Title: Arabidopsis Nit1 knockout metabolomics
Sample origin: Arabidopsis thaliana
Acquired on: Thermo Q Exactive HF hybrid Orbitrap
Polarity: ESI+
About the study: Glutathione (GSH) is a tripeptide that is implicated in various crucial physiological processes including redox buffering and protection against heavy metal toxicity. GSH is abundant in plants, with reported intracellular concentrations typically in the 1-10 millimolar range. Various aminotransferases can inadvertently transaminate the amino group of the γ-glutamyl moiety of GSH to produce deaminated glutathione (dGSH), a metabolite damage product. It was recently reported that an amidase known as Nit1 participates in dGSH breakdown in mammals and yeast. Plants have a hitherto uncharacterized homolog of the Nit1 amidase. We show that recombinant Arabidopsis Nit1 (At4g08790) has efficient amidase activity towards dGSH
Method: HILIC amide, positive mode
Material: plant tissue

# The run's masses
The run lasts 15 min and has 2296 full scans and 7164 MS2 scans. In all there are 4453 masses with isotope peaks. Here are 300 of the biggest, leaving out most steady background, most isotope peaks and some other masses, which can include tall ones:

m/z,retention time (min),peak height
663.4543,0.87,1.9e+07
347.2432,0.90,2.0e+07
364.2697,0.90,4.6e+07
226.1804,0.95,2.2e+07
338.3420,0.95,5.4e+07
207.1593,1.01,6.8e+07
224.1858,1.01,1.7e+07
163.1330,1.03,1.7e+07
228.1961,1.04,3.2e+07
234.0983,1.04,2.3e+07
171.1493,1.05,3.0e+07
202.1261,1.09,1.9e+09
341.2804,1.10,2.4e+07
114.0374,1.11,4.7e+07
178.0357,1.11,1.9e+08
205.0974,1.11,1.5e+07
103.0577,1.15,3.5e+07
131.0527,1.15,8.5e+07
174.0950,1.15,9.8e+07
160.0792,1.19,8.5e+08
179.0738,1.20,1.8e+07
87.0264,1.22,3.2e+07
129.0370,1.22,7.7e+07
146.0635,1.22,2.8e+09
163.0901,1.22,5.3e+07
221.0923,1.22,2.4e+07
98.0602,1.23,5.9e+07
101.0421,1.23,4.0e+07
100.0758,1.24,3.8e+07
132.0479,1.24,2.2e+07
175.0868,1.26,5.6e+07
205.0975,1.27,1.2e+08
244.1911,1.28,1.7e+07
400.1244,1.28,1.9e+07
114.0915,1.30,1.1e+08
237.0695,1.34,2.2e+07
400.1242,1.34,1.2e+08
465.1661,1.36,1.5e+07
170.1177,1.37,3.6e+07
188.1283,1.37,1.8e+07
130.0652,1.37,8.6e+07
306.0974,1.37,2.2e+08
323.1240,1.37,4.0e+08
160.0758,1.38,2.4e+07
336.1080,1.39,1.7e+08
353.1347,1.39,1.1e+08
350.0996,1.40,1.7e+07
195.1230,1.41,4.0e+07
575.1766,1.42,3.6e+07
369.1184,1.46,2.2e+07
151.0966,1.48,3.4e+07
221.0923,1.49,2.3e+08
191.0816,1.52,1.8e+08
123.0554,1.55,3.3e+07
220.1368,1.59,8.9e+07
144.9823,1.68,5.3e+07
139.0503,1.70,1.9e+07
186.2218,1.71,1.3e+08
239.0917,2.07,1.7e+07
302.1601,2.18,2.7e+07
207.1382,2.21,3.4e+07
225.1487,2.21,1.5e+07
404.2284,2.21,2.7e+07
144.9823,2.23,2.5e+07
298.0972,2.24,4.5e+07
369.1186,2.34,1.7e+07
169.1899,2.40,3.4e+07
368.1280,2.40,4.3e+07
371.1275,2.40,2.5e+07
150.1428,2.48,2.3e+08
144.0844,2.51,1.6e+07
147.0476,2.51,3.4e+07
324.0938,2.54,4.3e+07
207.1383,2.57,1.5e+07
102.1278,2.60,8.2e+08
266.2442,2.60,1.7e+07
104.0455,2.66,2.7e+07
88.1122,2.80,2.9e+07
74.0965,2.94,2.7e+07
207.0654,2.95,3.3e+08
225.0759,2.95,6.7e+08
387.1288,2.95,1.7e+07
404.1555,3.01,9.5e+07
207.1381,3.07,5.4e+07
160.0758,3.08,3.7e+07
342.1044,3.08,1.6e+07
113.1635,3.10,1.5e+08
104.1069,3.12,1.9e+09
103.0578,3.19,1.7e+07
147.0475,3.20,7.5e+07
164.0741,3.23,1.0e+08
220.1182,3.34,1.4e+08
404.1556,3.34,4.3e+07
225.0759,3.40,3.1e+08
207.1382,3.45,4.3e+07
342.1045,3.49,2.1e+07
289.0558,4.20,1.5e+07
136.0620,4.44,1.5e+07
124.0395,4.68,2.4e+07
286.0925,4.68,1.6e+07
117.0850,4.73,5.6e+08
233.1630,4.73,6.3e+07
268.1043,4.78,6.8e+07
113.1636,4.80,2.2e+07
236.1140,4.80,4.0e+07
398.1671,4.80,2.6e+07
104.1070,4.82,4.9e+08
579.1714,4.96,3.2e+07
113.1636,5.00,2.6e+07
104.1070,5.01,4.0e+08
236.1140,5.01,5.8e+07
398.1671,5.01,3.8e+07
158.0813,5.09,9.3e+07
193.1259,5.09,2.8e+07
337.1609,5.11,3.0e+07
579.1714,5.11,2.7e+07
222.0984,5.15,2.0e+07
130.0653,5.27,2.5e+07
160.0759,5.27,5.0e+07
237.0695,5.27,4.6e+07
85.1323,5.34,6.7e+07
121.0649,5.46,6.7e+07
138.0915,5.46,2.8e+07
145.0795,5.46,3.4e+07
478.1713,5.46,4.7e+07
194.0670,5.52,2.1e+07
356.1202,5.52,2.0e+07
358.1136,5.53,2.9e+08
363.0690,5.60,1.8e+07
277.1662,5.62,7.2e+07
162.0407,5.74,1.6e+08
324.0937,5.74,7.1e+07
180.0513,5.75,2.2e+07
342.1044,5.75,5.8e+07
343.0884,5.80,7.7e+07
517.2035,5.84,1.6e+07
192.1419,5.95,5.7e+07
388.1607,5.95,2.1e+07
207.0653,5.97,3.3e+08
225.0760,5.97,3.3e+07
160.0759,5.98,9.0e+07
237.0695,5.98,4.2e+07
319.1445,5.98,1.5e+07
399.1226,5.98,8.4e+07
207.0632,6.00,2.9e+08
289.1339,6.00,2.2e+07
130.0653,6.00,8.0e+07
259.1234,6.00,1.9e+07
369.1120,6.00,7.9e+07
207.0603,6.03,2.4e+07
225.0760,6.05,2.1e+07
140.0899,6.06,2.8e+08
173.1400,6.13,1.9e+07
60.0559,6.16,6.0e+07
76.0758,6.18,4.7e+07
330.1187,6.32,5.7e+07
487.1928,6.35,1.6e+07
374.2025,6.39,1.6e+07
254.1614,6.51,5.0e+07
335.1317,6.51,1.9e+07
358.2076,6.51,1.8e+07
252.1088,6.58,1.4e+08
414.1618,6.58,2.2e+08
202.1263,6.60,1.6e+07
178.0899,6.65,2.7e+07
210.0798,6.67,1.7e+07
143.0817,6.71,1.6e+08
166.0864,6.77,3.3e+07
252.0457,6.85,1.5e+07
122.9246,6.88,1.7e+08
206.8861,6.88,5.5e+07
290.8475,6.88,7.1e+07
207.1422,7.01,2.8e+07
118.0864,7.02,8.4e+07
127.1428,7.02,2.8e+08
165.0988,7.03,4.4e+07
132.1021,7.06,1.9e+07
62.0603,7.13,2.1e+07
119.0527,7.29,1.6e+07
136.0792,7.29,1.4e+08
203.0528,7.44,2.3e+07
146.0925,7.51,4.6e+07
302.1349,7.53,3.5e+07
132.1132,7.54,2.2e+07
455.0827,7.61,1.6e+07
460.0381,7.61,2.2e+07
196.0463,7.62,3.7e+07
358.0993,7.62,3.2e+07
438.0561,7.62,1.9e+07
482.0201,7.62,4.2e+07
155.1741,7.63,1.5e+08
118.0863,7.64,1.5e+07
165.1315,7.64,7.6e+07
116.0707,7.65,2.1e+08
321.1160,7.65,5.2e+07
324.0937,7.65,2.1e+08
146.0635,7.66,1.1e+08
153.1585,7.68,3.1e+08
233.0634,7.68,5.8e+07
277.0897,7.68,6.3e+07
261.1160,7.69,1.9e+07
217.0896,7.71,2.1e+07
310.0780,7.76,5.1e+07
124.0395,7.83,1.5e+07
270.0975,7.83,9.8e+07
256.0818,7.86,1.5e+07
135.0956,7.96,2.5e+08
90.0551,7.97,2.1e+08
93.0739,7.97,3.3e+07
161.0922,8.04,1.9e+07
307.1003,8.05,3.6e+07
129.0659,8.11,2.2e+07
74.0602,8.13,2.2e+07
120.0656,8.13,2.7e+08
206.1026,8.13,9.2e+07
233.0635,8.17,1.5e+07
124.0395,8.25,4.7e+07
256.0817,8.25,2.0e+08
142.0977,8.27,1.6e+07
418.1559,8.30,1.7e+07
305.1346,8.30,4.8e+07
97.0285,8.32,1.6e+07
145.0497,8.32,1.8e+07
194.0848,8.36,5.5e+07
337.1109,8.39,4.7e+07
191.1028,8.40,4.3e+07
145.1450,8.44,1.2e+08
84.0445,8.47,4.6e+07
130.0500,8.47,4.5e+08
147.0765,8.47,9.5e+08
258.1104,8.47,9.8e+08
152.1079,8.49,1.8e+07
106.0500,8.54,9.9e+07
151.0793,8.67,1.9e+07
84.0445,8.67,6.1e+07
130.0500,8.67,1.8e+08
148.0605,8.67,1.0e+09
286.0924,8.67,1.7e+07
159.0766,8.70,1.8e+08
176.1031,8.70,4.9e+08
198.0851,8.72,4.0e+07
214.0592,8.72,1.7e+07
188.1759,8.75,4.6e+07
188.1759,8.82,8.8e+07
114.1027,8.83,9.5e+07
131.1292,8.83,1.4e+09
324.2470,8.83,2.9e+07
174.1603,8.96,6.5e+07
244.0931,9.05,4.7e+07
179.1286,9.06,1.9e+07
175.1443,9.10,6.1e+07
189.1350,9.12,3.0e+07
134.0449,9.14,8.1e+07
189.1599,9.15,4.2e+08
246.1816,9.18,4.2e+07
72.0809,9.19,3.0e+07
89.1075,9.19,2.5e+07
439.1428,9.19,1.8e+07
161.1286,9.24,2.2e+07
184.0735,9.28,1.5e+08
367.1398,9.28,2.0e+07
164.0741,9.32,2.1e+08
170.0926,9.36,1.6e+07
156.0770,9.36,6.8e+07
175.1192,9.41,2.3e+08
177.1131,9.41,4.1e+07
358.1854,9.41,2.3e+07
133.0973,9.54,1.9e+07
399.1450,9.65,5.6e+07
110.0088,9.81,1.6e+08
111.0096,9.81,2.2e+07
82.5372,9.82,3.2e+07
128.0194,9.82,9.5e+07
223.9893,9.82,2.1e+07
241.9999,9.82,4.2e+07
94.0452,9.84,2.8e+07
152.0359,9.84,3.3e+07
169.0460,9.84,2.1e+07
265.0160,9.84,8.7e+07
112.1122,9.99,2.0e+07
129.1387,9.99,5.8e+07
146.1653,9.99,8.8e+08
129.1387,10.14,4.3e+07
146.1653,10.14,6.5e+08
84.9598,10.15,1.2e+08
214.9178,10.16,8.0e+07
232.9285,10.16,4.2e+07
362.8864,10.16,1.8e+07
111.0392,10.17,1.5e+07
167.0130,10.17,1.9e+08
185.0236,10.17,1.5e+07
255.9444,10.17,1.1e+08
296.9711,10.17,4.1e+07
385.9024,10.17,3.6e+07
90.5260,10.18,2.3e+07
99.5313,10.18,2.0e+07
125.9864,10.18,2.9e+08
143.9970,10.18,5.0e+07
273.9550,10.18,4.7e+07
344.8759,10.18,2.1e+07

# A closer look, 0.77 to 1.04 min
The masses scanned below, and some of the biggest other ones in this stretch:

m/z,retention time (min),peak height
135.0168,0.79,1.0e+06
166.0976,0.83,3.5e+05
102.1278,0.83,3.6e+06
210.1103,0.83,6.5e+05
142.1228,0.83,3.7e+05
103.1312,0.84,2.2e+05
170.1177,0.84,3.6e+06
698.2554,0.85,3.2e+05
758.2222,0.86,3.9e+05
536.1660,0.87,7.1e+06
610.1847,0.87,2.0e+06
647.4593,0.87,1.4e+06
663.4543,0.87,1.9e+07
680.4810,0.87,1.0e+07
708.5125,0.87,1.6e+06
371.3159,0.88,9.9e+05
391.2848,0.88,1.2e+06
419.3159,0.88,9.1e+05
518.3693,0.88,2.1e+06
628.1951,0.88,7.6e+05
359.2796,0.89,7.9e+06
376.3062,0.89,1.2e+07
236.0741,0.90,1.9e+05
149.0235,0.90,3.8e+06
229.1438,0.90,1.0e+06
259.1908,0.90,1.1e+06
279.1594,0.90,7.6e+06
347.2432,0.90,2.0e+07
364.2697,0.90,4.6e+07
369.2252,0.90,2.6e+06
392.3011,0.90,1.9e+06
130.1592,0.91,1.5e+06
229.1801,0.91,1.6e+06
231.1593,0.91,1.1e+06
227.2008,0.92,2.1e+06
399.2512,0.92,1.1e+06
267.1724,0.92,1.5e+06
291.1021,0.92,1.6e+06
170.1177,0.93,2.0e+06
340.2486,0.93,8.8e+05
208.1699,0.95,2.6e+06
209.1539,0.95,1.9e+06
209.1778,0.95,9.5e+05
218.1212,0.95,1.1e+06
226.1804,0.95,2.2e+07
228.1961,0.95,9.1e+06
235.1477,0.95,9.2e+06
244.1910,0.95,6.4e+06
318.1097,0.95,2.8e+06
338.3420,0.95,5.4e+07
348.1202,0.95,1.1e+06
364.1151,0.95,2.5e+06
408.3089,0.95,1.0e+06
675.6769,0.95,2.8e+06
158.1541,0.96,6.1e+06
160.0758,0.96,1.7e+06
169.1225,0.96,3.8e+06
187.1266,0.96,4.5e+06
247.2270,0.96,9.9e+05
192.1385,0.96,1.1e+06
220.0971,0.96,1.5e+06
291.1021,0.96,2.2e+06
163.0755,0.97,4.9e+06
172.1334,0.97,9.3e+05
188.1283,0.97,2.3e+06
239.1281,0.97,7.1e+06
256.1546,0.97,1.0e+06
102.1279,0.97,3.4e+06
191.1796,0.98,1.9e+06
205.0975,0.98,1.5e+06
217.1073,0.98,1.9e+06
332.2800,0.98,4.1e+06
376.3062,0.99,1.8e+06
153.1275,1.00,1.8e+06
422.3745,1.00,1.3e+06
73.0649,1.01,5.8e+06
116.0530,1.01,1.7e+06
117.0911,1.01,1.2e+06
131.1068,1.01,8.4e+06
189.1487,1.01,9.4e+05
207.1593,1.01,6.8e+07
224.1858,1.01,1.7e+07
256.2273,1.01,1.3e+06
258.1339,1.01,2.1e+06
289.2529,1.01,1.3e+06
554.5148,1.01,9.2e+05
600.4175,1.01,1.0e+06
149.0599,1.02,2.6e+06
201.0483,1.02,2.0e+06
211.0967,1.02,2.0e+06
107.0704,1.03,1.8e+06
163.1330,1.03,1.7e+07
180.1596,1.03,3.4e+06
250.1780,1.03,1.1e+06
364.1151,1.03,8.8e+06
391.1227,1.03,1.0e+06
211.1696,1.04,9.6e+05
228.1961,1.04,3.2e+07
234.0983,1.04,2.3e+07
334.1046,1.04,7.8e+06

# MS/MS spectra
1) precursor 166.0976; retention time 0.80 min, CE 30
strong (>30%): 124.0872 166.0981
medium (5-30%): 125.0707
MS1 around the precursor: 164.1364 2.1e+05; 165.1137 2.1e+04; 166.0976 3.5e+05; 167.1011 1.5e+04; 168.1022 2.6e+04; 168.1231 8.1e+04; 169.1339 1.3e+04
Likely formula C8H11N3O ([M+H]+, ion C8H12N3O+).
Peak formulas, by exact mass:
  166.0981: C8H12N3O+ precursor
  125.0707: C6H9N2O+ (C2H3N lost)
  124.0872: C6H10N3+ (C2H2O lost)

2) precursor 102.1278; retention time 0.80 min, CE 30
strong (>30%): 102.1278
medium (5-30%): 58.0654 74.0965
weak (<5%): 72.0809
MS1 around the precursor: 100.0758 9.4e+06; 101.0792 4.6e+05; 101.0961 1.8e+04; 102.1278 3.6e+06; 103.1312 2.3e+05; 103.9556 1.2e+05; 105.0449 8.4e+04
Likely formula C6H15N ([M+H]+, ion C6H16N+). Likely class: Organonitrogen compounds.
Ranked candidates for C6H15N [M+H]+:
  Triethylamine, CCN(CC)CC, p=45%
  other, p=55%
Peak formulas, by exact mass:
  102.1278: C6H16N+ precursor
  74.0965: C4H12N+ (C2H4 lost)
  72.0809: C4H10N+ (C2H6 lost)
  58.0654: C3H8N+ (C3H8 lost)

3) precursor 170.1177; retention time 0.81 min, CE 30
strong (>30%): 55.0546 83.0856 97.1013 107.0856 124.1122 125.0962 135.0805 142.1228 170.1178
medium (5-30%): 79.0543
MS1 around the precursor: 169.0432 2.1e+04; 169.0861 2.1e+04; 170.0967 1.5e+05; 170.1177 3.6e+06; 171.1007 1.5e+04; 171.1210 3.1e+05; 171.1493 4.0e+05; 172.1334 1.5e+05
Ion formula C9H16NO2+; adduct and structure open.
Peak formulas, by exact mass:
  170.1178: C9H16NO2+ precursor
  142.1228: C8H16NO+ (CO lost)
  135.0805: C9H11O+ (H2O + NH3 lost)
  125.0962: C8H13O+ (CH3NO lost)
  124.1122: C8H14N+ (CH2O2 lost)
  107.0856: C8H11+ (CH5NO2 lost)
  97.1013: C7H13+ (C2H3NO2 lost)
  83.0856: C6H11+ (C3H5NO2 lost)
  79.0543: C6H7+ (C3H9NO2 lost)
  55.0546: C4H7+

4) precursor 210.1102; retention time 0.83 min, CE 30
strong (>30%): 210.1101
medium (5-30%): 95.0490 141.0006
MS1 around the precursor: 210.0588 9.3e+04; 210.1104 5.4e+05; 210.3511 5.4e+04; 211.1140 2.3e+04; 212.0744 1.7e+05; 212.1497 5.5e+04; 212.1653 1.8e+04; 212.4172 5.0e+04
Ion formula C9H17NNaO3+; adduct and structure open. Another ion of the same compound would help confirm this.

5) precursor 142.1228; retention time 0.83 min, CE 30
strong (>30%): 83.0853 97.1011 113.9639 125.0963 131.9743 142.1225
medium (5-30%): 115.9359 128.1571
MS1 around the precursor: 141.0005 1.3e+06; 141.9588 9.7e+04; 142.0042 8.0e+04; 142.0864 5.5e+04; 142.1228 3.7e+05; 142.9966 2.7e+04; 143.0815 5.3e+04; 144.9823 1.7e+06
Ion formula C8H16NO+; adduct and structure open. May be an in-source fragment. Much of the strong signal is not assigned to this ion.

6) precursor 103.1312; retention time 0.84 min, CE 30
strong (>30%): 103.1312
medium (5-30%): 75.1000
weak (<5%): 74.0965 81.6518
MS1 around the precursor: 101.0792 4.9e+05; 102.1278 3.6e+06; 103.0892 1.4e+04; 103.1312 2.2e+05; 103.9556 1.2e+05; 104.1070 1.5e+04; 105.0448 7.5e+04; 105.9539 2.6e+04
Ion formula C6H16N+; adduct and structure open. The selected precursor is its M+1 isotope peak.

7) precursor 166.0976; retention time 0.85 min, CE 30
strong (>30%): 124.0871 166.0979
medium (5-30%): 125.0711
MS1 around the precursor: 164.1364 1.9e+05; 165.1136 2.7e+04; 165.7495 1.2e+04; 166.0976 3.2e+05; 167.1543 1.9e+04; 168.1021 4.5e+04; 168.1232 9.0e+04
Likely formula C8H11N3O ([M+H]+, ion C8H12N3O+). Likely class: Organonitrogen compounds.
Peak formulas, by exact mass:
  166.0979: C8H12N3O+ precursor
  125.0711: C6H9N2O+ (C2H3N lost)
  124.0871: C6H10N3+ (C2H2O lost)

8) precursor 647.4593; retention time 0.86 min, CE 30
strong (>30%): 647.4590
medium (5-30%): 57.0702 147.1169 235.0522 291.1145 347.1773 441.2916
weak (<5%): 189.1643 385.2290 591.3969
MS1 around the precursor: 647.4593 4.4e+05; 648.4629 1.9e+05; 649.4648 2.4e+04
[M+H]+ of C42H63O3P; best candidate, uncertain: Irgafos 168, CC(C)(C)c1ccc(OP(Oc2ccc(C(C)(C)C)cc2C(C)(C)C)Oc2ccc(C(C)(C)C)cc2C(C)(C)C)c(C(C)(C)C)c1.
Ranked candidates for C42H63O3P [M+H]+:
  Irgafos 168, CC(C)(C)c1ccc(OP(Oc2ccc(C(C)(C)C)cc2C(C)(C)C)Oc2ccc(C(C)(C)C)cc2C(C)(C)C)c(C(C)(C)C)c1, p=61%
  tris(3,5-ditert-butylphenyl) phosphite, CC(C)(C)c1cc(OP(Oc2cc(C(C)(C)C)cc(C(C)(C)C)c2)Oc2cc(C(C)(C)C)cc(C(C)(C)C)c2)cc(C(C)(C)C)c1, p=4%
  other, p=35%
Peak formulas, by exact mass:
  647.4590: C42H64O3P+ precursor
  591.3969: C38H56O3P+ (C4H8 lost)
  347.1773: C20H28O3P+
  291.1145: C16H20O3P+
  235.0522: C12H12O3P+
  189.1643: C14H21+
  147.1169: C11H15+
  57.0702: C4H9+

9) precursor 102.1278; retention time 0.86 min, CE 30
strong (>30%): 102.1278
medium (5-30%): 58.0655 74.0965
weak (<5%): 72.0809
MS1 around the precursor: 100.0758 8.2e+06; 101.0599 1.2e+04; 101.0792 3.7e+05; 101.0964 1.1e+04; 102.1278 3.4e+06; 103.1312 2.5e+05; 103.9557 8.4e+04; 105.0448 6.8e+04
Likely formula C6H15N ([M+H]+, ion C6H16N+). Likely class: Organonitrogen compounds.
Ranked candidates for C6H15N [M+H]+:
  Triethylamine, CCN(CC)CC, p=45%
  other, p=55%
Peak formulas, by exact mass:
  102.1278: C6H16N+ precursor
  74.0965: C4H12N+ (C2H4 lost)
  72.0809: C4H10N+ (C2H6 lost)
  58.0655: C3H8N+ (C3H8 lost)

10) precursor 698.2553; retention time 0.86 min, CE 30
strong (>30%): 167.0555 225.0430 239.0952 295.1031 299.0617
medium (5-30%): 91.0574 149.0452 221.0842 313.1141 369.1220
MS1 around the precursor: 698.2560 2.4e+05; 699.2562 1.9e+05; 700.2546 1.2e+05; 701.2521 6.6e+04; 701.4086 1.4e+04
Likely siloxane background ion.

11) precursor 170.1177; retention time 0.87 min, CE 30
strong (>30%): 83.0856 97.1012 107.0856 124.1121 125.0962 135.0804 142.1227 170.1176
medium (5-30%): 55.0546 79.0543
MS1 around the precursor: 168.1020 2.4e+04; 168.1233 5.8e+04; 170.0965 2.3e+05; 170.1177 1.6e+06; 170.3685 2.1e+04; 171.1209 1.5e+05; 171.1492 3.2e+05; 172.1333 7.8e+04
Ion formula C9H16NO2+; adduct and structure open.
Peak formulas, by exact mass:
  170.1176: C9H16NO2+ precursor
  142.1227: C8H16NO+ (CO lost)
  135.0804: C9H11O+ (H2O + NH3 lost)
  125.0962: C8H13O+ (CH3NO lost)
  124.1121: C8H14N+ (CH2O2 lost)
  107.0856: C8H11+ (CH5NO2 lost)
  97.1012: C7H13+ (C2H3NO2 lost)
  83.0856: C6H11+ (C3H5NO2 lost)
  79.0543: C6H7+ (C3H9NO2 lost)
  55.0546: C4H7+

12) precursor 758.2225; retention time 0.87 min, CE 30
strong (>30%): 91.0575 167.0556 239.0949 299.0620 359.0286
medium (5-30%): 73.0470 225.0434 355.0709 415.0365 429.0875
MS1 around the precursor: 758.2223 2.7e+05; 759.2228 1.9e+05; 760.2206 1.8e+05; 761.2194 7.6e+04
Likely siloxane background ion.

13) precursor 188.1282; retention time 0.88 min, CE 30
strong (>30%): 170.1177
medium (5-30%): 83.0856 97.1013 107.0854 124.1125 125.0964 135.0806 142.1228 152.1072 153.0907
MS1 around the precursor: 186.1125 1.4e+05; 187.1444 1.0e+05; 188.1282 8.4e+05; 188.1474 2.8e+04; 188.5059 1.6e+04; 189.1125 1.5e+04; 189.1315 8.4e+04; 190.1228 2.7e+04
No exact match. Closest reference: Azelaic acid, O=C(O)CCCCCCCC(=O)O ([M+H]+ 189.1121), shifted by -0.9840 (+HN -O). (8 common, 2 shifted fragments) Ion C9H18NO3+, neutral C9H17NO3. Reads as O replaced by NH (such as acid to amide). Treat the relationship as a lead only.
Peak formulas, by exact mass:
  170.1177: C9H16NO2+ (H2O lost)
  153.0907: C9H13O2+ (H2O + NH3 lost)
  152.1072: C9H14NO+ (2 H2O lost)
  142.1228: C8H16NO+ (CH2O2 lost)
  135.0806: C9H11O+ (2 H2O + NH3 lost)
  125.0964: C8H13O+ (CH5NO2 lost)
  124.1125: C8H14N+ (CH2O2 + H2O lost)
  107.0854: C8H11+
  97.1013: C7H13+ (C2H5NO3 lost)
  83.0856: C6H11+

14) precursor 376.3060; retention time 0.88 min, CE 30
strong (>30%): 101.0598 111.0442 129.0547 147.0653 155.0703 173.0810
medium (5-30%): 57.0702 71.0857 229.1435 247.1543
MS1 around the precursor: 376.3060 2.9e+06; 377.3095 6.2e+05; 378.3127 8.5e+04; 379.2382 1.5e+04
[M+NH4]+ of C20H38O5; a weak lead is 1-O-(2-butoxyethyl) 6-O-(2-ethylhexyl) hexanedioate, CCCCOCCOC(=O)CCCCC(=O)OCC(CC)CCCC or something close to it.
Ranked candidates for C20H38O5 [M+NH4]+:
  1-O-(2-butoxyethyl) 6-O-(2-ethylhexyl) hexanedioate, CCCCOCCOC(=O)CCCCC(=O)OCC(CC)CCCC, p=34%
  6-O-(2-butoxyethyl) 1-O-octyl hexanedioate, CCCCCCCCOC(=O)CCCCC(=O)OCCOCCCC, p=25%
  other, p=41%
Peak formulas, by exact mass:
  247.1543: C12H23O5+
  173.0810: C8H13O4+
  155.0703: C8H11O3+
  147.0653: C6H11O4+
  129.0547: C6H9O3+
  111.0442: C6H7O2+
  101.0598: C5H9O2+
  71.0857: C5H11+
  57.0702: C4H9+

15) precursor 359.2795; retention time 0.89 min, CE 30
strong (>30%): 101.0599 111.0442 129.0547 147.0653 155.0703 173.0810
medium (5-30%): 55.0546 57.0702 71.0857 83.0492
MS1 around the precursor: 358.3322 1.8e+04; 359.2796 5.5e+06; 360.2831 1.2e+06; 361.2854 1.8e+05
Appears at about the same time as scan 14, and together they fit one molecule, C20H38O5, as [M+NH4]+ there and [M+H]+ here. [M+H]+ of C20H38O5; a weak lead is 1-O-(2-butoxyethyl) 6-O-(2-ethylhexyl) hexanedioate, CCCCOCCOC(=O)CCCCC(=O)OCC(CC)CCCC or something close to it.
Ranked candidates for C20H38O5 [M+H]+:
  1-O-(2-butoxyethyl) 6-O-(2-ethylhexyl) hexanedioate, CCCCOCCOC(=O)CCCCC(=O)OCC(CC)CCCC, p=24%
  6-O-(2-butoxyethyl) 1-O-octyl hexanedioate, CCCCCCCCOC(=O)CCCCC(=O)OCCOCCCC, p=20%
  other, p=56%
Peak formulas, by exact mass:
  173.0810: C8H13O4+
  155.0703: C8H11O3+
  147.0653: C6H11O4+
  129.0547: C6H9O3+
  111.0442: C6H7O2+
  101.0599: C5H9O2+
  83.0492: C5H7O+
  71.0857: C5H11+
  57.0702: C4H9+
  55.0546: C4H7+

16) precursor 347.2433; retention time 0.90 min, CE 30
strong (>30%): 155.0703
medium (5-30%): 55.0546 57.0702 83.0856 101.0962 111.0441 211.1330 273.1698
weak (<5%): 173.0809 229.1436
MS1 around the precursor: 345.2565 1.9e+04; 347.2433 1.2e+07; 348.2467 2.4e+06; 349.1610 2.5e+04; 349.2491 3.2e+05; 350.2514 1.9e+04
[M+H]+ of C18H34O6; best candidate, uncertain: bis(2-butoxyethyl) hexanedioate, CCCCOCCOC(=O)CCCCC(=O)OCCOCCCC.
Ranked candidates for C18H34O6 [M+H]+:
  bis(2-butoxyethyl) hexanedioate, CCCCOCCOC(=O)CCCCC(=O)OCCOCCCC, p=56%
  bis(2-butan-2-yloxyethyl) hexanedioate, CCC(C)OCCOC(=O)CCCCC(=O)OCCOC(C)CC, p=4%
  6-O-[2-(2-butoxyethoxy)ethyl] 1-O-butyl hexanedioate, CCCCOCCOCCOC(=O)CCCCC(=O)OCCCC, p=3%
  other, p=37%
Peak formulas, by exact mass:
  273.1698: C14H25O5+ (C4H10O lost)
  173.0809: C8H13O4+
  155.0703: C8H11O3+
  111.0441: C6H7O2+
  101.0962: C6H13O+
  83.0856: C6H11+
  57.0702: C4H9+
  55.0546: C4H7+

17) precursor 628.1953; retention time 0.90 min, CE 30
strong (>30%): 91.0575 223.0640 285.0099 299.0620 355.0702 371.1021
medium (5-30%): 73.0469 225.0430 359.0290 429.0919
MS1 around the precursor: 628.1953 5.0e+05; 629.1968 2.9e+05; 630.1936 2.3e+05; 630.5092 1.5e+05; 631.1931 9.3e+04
Likely siloxane background ion.

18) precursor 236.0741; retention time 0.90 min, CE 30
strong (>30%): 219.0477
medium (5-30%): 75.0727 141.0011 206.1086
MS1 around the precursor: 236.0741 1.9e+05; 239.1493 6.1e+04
Best ion formula, uncertain: C12H14NO2S+.
Peak formulas, by exact mass:
  219.0477: C12H11O2S+ (NH3 lost)
  141.0011: C6H5O2S+ (C6H9N lost)

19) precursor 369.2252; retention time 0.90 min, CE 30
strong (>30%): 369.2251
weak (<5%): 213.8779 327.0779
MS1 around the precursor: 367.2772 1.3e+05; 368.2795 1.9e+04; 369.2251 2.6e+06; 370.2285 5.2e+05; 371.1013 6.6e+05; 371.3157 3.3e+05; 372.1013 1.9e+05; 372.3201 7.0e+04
Appears at about the same time as scan 16, and together they fit one molecule, C18H34O6, as [M+H]+ there and [M+Na]+ here. That would make the ion C18H34NaO6+.

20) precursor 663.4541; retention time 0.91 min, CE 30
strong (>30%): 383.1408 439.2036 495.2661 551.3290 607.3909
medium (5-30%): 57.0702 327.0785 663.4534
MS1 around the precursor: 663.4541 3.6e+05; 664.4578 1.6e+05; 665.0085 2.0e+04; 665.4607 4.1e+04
Ion formula C42H64O4P+; adduct and structure open. Likely class: Organic phosphoric acids and derivatives.
Peak formulas, by exact mass:
  663.4534: C42H64O4P+ precursor
  607.3909: C38H56O4P+ (C4H8 lost)
  551.3290: C34H48O4P+
  495.2661: C30H40O4P+
  439.2036: C26H32O4P+
  383.1408: C22H24O4P+
  327.0785: C18H16O4P+
  57.0702: C4H9+

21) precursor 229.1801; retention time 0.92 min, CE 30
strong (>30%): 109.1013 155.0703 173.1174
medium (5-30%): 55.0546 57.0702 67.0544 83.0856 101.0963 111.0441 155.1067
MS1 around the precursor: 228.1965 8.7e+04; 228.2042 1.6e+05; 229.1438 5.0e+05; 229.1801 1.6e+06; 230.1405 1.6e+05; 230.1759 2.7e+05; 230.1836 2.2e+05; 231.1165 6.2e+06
Likely formula C13H24O3 ([M+H]+, ion C13H25O3+).
Peak formulas, by exact mass:
  173.1174: C9H17O3+ (C4H8 lost)
  155.1067: C9H15O2+ (C4H10O lost)
  111.0441: C6H7O2+
  109.1013: C8H13+
  101.0963: C6H13O+
  83.0856: C6H11+
  67.0544: C5H7+
  57.0702: C4H9+
  55.0546: C4H7+

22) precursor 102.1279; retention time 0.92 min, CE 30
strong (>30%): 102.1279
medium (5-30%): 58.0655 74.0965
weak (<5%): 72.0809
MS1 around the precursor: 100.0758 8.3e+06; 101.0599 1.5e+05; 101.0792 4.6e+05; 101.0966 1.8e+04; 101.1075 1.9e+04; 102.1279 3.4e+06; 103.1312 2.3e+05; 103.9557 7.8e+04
Likely formula C6H15N ([M+H]+, ion C6H16N+).
Ranked candidates for C6H15N [M+H]+:
  Triethylamine, CCN(CC)CC, p=45%
  other, p=55%
Peak formulas, by exact mass:
  102.1279: C6H16N+ precursor
  74.0965: C4H12N+ (C2H4 lost)
  72.0809: C4H10N+ (C2H6 lost)
  58.0655: C3H8N+ (C3H8 lost)

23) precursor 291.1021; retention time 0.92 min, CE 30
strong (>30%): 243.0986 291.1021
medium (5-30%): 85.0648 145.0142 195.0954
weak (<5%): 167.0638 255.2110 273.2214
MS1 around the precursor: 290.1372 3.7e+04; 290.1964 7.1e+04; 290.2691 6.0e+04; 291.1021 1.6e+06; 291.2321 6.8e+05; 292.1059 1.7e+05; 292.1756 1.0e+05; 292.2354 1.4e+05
Precursor loses CH4S to 243.0986. Low-mass fragments fit 85.0648 C5H9O+.

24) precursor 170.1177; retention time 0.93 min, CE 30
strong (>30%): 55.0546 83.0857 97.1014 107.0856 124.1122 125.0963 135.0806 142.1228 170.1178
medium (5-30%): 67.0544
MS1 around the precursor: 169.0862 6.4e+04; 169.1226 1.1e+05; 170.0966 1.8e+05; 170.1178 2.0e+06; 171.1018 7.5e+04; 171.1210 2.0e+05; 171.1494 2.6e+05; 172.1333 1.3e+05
Ion formula C9H16NO2+; adduct and structure open.
Peak formulas, by exact mass:
  170.1178: C9H16NO2+ precursor
  142.1228: C8H16NO+ (CO lost)
  135.0806: C9H11O+ (H2O + NH3 lost)
  125.0963: C8H13O+ (CH3NO lost)
  124.1122: C8H14N+ (CH2O2 lost)
  107.0856: C8H11+ (CH5NO2 lost)
  97.1014: C7H13+ (C2H3NO2 lost)
  83.0857: C6H11+ (C3H5NO2 lost)
  67.0544: C5H7+
  55.0546: C4H7+

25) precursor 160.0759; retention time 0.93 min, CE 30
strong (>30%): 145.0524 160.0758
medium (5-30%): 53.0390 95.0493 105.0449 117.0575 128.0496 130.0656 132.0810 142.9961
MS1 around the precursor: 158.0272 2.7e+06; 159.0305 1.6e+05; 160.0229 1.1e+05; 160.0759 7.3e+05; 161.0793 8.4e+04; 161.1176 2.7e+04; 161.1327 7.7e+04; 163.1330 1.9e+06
Ion formula C10H10NO+; adduct and structure open.
Peak formulas, by exact mass:
  145.0524: C9H7NO+•
  132.0810: C9H10N+ (CO lost)
  130.0656: C9H8N+ (CH2O lost)
  128.0496: C9H6N+ (CH4O lost)
  117.0575: C8H7N+•
  95.0493: C6H7O+ (C4H3N lost)
  53.0390: C4H5+

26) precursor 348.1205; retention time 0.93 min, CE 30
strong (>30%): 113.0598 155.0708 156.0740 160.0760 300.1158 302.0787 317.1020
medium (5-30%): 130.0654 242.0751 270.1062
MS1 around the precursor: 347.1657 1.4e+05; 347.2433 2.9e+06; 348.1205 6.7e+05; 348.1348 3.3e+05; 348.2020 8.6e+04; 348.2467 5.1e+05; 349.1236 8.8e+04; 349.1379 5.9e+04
Precursor loses C2H6O to 302.0787, CH4S to 300.1158. Low-mass fragments fit 155.0708 C8H11O3+, 130.0654 C9H8N+, 113.0598 C6H9O2+. The spectrum may be mixed.

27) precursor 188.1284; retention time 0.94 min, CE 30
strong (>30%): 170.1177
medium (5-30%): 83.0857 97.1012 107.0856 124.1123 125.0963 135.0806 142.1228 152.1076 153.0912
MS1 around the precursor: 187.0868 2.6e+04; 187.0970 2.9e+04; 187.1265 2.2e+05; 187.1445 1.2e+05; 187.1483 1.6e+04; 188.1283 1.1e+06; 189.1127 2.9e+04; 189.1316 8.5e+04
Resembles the [M+H]+ spectrum of Azelaic acid (O=C(O)CCCCCCCC(=O)O, m/z 189.1121); the precursor differs by +HN -O. (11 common, 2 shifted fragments) So [M+H]+ of C9H17NO3. Most simply O replaced by NH (such as acid to amide), position undetermined. The link is tentative.
Peak formulas, by exact mass:
  170.1177: C9H16NO2+ (H2O lost)
  153.0912: C9H13O2+ (H2O + NH3 lost)
  152.1076: C9H14NO+ (2 H2O lost)
  142.1228: C8H16NO+ (CH2O2 lost)
  135.0806: C9H11O+ (2 H2O + NH3 lost)
  125.0963: C8H13O+ (CH5NO2 lost)
  124.1123: C8H14N+ (CH2O2 + H2O lost)
  107.0856: C8H11+
  97.1012: C7H13+ (C2H5NO3 lost)
  83.0857: C6H11+

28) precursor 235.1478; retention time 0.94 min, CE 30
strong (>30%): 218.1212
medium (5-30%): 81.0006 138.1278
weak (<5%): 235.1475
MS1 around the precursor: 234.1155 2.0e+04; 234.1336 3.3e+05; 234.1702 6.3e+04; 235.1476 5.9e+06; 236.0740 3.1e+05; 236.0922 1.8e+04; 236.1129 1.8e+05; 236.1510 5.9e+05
[M+NH4]+ of C10H19NO2S; best candidate, uncertain: 9-methylsulfonylnonanenitrile, CS(=O)(=O)CCCCCCCCC#N. Likely class: Sulfonyls.
Ranked candidates for C10H19NO2S [M+NH4]+:
  9-methylsulfonylnonanenitrile, CS(=O)(=O)CCCCCCCCC#N, p=68%
  other, p=32%
Peak formulas, by exact mass:
  235.1475: C10H23N2O2S+ precursor
  218.1212: C10H20NO2S+ (NH3 lost)
  138.1278: C9H16N+
  81.0006: CH5O2S+

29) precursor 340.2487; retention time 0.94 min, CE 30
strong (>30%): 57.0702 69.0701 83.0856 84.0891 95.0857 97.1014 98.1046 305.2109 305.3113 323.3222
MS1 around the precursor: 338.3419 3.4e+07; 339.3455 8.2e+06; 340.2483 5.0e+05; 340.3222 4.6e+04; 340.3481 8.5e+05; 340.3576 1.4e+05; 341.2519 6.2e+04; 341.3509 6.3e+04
Best ion formula, uncertain: C19H34NO4+. The spectrum may be mixed.
Peak formulas, by exact mass:
  305.2109: C19H29O3+ (H2O + NH3 lost)
  97.1014: C7H13+
  95.0857: C7H11+
  83.0856: C6H11+
  69.0701: C5H9+
  57.0702: C4H9+

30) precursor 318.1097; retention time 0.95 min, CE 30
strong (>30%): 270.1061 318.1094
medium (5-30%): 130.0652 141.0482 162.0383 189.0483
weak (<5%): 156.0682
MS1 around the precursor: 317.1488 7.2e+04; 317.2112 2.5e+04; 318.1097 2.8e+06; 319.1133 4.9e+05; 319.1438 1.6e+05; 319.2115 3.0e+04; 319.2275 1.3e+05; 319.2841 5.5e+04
Best ion formula, uncertain: C16H20N3S2+.
Peak formulas, by exact mass:
  318.1094: C16H20N3S2+ precursor
  270.1061: C15H16N3S+ (CH4S lost)
  189.0483: C10H9N2S+
  162.0383: C9H8NS+
  141.0482: C6H9N2S+
  130.0652: C9H8N+

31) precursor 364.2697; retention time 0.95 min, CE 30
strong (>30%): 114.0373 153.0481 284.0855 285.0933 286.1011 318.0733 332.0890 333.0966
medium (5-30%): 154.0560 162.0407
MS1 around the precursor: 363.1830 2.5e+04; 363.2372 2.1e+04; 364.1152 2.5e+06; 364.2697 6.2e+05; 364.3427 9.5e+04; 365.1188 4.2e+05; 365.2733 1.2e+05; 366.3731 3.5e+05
Comes out with scan 16, and the two masses fit one molecule, C18H34O6, as [M+H]+ there and [M+NH4]+ here. So this ion is probably C18H38NO6+.

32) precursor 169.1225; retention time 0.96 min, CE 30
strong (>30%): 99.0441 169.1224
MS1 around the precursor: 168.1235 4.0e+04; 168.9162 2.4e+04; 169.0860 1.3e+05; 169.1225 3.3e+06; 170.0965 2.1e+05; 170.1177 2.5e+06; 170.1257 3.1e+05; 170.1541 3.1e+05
Ion formula C10H17O2+; adduct and structure open.
Peak formulas, by exact mass:
  169.1224: C10H17O2+ precursor
  99.0441: C5H7O2+ (C5H10 lost)

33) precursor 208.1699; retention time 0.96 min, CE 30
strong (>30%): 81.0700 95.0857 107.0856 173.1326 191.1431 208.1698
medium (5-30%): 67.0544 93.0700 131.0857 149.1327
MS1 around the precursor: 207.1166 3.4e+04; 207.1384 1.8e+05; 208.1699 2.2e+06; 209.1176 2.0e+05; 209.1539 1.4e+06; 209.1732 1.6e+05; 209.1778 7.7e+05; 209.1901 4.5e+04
Ion formula C13H22NO+; adduct and structure open.
Peak formulas, by exact mass:
  208.1698: C13H22NO+ precursor
  191.1431: C13H19O+ (NH3 lost)
  173.1326: C13H17+ (H2O + NH3 lost)
  149.1327: C11H17+ (C2H5NO lost)
  131.0857: C10H11+
  107.0856: C8H11+
  95.0857: C7H11+
  93.0700: C7H9+
  81.0700: C6H9+
  67.0544: C5H7+

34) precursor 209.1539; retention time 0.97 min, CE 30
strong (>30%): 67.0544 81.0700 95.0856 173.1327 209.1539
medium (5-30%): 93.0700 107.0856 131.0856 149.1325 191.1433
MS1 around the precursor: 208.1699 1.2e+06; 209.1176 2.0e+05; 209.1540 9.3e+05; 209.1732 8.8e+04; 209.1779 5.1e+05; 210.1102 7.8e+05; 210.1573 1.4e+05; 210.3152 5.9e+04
Ion formula C13H21O2+; adduct and structure open.
Peak formulas, by exact mass:
  209.1539: C13H21O2+ precursor
  191.1433: C13H19O+ (H2O lost)
  173.1327: C13H17+ (2 H2O lost)
  149.1325: C11H17+ (C2H4O2 lost)
  131.0856: C10H11+
  107.0856: C8H11+
  95.0856: C7H11+
  93.0700: C7H9+
  81.0700: C6H9+
  67.0544: C5H7+

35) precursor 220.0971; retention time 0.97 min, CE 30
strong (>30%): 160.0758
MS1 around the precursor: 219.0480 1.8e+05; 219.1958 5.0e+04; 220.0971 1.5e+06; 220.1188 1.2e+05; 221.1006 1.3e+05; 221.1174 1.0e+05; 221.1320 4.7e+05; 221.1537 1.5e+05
Ion formula C12H14NO3+; adduct and structure open.
Peak formulas, by exact mass:
  160.0758: C10H10NO+ (C2H4O2 lost)

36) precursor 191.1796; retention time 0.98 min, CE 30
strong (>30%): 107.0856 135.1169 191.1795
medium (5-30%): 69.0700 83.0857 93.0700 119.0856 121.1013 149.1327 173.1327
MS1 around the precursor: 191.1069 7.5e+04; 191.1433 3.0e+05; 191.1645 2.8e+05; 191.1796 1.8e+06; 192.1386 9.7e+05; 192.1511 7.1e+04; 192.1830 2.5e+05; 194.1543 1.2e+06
Ion formula C14H23+; adduct and structure open. May be an in-source fragment.
Peak formulas, by exact mass:
  191.1795: C14H23+ precursor
  149.1327: C11H17+ (C3H6 lost)
  135.1169: C10H15+ (C4H8 lost)
  121.1013: C9H13+ (C5H10 lost)
  119.0856: C9H11+ (C5H12 lost)
  107.0856: C8H11+ (C6H12 lost)
  93.0700: C7H9+ (C7H14 lost)
  83.0857: C6H11+
  69.0700: C5H9+

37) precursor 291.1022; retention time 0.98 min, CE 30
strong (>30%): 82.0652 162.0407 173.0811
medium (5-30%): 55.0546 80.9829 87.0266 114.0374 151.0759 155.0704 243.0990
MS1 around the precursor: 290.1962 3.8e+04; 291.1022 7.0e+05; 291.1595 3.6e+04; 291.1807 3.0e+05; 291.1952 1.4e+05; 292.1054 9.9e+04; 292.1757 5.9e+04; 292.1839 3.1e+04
Low-mass fragments fit 173.0811 C8H13O4+, 155.0704 C8H11O3+, 151.0759 C9H11O2+, 82.0652 C5H8N+, 55.0546 C4H7+.

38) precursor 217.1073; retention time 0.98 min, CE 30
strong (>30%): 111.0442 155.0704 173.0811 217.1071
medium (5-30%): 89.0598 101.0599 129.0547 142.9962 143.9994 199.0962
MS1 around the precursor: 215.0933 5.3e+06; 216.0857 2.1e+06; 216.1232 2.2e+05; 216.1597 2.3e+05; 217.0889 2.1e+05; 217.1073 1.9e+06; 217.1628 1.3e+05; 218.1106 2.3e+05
Ion formula C10H17O5+; adduct and structure open.
Peak formulas, by exact mass:
  217.1071: C10H17O5+ precursor
  199.0962: C10H15O4+ (H2O lost)
  173.0811: C8H13O4+ (C2H4O lost)
  155.0704: C8H11O3+ (C2H6O2 lost)
  129.0547: C6H9O3+ (C4H8O2 lost)
  111.0442: C6H7O2+
  101.0599: C5H9O2+
  89.0598: C4H9O2+

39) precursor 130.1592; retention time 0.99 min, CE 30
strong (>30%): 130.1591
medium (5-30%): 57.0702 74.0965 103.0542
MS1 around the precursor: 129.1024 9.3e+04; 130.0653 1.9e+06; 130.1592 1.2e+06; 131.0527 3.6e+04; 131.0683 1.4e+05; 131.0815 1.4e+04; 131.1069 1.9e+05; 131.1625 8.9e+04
Ion formula C8H20N+; adduct and structure open.
Peak formulas, by exact mass:
  130.1591: C8H20N+ precursor
  74.0965: C4H12N+ (C4H8 lost)
  57.0702: C4H9+ (C4H11N lost)

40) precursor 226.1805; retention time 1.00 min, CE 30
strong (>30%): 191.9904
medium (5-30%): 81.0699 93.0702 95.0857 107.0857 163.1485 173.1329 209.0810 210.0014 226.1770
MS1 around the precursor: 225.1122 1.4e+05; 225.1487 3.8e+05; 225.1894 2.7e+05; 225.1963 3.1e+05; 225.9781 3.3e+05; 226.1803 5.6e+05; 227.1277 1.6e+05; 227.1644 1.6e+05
Ion formula C13H24NO2+; adduct and structure open. This scan alone may not settle the call. Much of the strong signal is not assigned to this ion. The spectrum may be mixed.

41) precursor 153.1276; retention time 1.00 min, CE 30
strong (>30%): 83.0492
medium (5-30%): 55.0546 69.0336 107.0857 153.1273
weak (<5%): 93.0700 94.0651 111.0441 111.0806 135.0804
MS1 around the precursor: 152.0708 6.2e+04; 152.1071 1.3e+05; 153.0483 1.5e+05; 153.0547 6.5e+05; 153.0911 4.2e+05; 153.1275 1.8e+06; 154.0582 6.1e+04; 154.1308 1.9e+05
Ion formula C10H17O+; adduct and structure open.
Peak formulas, by exact mass:
  153.1273: C10H17O+ precursor
  111.0806: C7H11O+ (C3H6 lost)
  107.0857: C8H11+ (C2H6O lost)
  83.0492: C5H7O+ (C5H10 lost)
  69.0336: C4H5O+ (C6H12 lost)
  55.0546: C4H7+ (C6H10O lost)

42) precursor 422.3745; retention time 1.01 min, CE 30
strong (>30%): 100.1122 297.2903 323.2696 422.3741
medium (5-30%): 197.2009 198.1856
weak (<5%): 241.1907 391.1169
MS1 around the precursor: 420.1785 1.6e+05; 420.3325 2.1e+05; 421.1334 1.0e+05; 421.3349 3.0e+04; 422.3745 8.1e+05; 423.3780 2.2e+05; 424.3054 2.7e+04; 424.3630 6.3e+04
Likely formula C25H47N3O2 ([M+H]+, ion C25H48N3O2+).
Ranked candidates for C25H47N3O2 [M+H]+:
  O=C(CCCCCCCCCCCNC(=O)NC1CCCCC1)NC1CCCCC1 (in silico), p=23%
  other, p=77%
Peak formulas, by exact mass:
  422.3741: C25H48N3O2+ precursor
  323.2696: C19H35N2O2+ (C6H13N lost)
  297.2903: C18H37N2O+
  198.1856: C12H24NO+
  197.2009: C12H25N2+
  100.1122: C6H14N+

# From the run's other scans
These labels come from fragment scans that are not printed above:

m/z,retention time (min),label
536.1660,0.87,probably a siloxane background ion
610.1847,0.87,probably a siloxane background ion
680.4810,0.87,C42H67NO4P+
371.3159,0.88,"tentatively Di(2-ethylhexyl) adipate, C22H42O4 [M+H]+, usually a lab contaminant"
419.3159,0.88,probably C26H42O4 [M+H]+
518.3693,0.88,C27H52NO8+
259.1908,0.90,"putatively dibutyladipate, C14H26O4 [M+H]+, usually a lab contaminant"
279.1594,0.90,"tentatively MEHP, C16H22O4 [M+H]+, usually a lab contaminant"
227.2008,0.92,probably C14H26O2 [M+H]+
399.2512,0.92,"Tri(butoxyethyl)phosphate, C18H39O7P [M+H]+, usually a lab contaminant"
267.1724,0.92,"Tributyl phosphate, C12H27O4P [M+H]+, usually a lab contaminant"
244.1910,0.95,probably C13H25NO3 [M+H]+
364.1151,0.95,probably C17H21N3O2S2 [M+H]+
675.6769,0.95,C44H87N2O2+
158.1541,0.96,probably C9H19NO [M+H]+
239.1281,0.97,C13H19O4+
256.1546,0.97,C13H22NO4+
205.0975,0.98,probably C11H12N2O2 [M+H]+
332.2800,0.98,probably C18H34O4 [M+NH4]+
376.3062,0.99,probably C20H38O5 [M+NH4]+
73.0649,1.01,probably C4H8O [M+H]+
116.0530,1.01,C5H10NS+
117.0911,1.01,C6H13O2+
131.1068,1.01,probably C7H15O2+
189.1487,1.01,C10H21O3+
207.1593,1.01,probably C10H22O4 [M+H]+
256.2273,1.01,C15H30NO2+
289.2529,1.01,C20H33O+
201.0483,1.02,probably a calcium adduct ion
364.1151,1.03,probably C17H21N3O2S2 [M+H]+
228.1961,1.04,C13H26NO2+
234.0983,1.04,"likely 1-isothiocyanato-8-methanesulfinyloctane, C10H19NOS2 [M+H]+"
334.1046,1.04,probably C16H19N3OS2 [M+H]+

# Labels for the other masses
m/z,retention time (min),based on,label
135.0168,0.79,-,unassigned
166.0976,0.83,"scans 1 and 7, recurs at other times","probably C8H11N3O [M+H]+ (perhaps background, or a peak's tail)"
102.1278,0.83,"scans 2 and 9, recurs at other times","probably C6H15N [M+H]+ (perhaps background, or a peak's tail)"
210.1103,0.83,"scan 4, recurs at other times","probably C9H17NNaO3+ (perhaps background, or a peak's tail)"
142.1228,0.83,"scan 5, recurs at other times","probably C8H16NO+ (the spectrum may be mixed) (perhaps background, or a peak's tail)"
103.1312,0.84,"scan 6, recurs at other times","perhaps an isotope peak of C6H16N+ (perhaps background, or a peak's tail)"
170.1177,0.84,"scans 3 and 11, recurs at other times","C9H16NO2+ (perhaps background, or a peak's tail)"
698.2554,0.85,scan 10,probably a siloxane background ion
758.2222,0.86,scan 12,probably a siloxane background ion
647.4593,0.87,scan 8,"tentatively Irgafos 168, C42H63O3P [M+H]+, usually a lab contaminant"
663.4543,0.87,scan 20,C42H64O4P+
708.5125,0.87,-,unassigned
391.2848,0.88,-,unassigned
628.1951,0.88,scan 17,probably a siloxane background ion
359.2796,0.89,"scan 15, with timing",probably [M+H]+ of the molecule that gives 376.3062 (C20H38O5)
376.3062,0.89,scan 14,"tentatively 1-O-(2-butoxyethyl) 6-O-(2-ethylhexyl) hexanedioate or an isomer, C20H38O5 [M+NH4]+"
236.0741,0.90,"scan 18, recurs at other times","tentatively C12H14NO2S+ (perhaps background, or a peak's tail)"
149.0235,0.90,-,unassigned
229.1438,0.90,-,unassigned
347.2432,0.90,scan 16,"tentatively bis(2-butoxyethyl) hexanedioate, C18H34O6 [M+H]+, usually a lab contaminant"
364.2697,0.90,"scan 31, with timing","probably [M+NH4]+ of the molecule that gives 347.2432 (tentatively bis(2-butoxyethyl) hexanedioate), usually a lab contaminant"
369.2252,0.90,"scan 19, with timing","probably [M+Na]+ of the molecule that gives 347.2432 (tentatively bis(2-butoxyethyl) hexanedioate), usually a lab contaminant"
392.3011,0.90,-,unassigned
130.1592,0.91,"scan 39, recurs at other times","C8H20N+ (perhaps background, or a peak's tail)"
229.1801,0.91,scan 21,probably C13H24O3 [M+H]+
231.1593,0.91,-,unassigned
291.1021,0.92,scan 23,unassigned
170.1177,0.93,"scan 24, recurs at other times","C9H16NO2+ (perhaps background, or a peak's tail)"
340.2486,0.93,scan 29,tentatively C19H34NO4+ (the spectrum may be mixed)
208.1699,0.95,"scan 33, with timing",probably [M+H-2H2O]+ of the molecule that gives 244.1910 (C13H25NO3)
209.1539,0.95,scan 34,C13H21O2+
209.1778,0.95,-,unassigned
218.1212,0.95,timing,probably [M+H]+ of the molecule that gives 235.1477 (tentatively 9-methylsulfonylnonanenitrile)
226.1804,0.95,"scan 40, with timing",probably [M+H-H2O]+ of the molecule that gives 244.1910 (C13H25NO3)
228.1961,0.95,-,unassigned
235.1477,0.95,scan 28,"tentatively 9-methylsulfonylnonanenitrile, C10H19NO2S [M+NH4]+"
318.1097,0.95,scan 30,tentatively C16H20N3S2+
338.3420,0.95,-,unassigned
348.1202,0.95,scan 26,unassigned
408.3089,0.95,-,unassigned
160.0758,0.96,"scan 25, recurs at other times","C10H10NO+ (perhaps background, or a peak's tail)"
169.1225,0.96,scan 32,C10H17O2+
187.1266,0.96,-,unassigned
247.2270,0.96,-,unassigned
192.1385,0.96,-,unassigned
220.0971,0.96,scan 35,C12H14NO3+
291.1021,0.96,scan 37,unassigned
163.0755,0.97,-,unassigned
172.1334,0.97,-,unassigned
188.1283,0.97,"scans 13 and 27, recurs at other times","probably C9H17NO3 [M+H]+ (perhaps background, or a peak's tail)"
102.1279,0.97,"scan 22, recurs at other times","probably C6H15N [M+H]+ (perhaps background, or a peak's tail)"
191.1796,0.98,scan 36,C14H23+
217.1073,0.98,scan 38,C10H17O5+
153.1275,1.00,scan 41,C10H17O+
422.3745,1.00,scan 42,probably C25H47N3O2 [M+H]+
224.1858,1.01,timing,probably [M+NH4]+ of the molecule that gives 207.1593 (C10H22O4)
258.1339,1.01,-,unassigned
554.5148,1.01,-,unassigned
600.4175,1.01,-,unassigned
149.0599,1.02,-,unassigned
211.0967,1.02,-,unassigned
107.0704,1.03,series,"probably a PEG-type polymer or detergent, one of a series with steps of C2H4O"
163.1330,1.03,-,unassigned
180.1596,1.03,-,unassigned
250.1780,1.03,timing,probably [M+Na]+ of the molecule that gives 228.1961 (C13H25NO2)
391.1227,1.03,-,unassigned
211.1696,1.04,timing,probably [M+H-NH3]+ of the molecule that gives 228.1961 (C13H25NO2)

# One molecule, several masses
- At 0.89 min, 2 masses probably come from one molecule, tentatively 1-O-(2-butoxyethyl) 6-O-(2-ethylhexyl) hexanedioate or an isomer (C20H38O5): 376.3062 [M+NH4]+ and 359.2796 [M+H]+.
- At 0.90 min, 3 masses probably come from one molecule, tentatively bis(2-butoxyethyl) hexanedioate (C18H34O6), usually a lab contaminant: 347.2432 [M+H]+, 369.2252 [M+Na]+ and 364.2697 [M+NH4]+.
- At 0.95 min, 2 masses probably come from one molecule, tentatively 9-methylsulfonylnonanenitrile (C10H19NO2S): 235.1477 [M+NH4]+ and 218.1212 [M+H]+.
- At 0.95 min, 3 masses probably come from one molecule, C13H25NO3: 244.1910 [M+H]+, 226.1804 [M+H-H2O]+ and 208.1699 [M+H-2H2O]+.
- At 1.01 min, 2 masses probably come from one molecule, C10H22O4: 207.1593 [M+H]+ and 224.1858 [M+NH4]+.
- At 1.04 min, 3 masses probably come from one molecule, C13H25NO2: 228.1961 [M+H]+, 250.1780 [M+Na]+ and 211.1696 [M+H-NH3]+.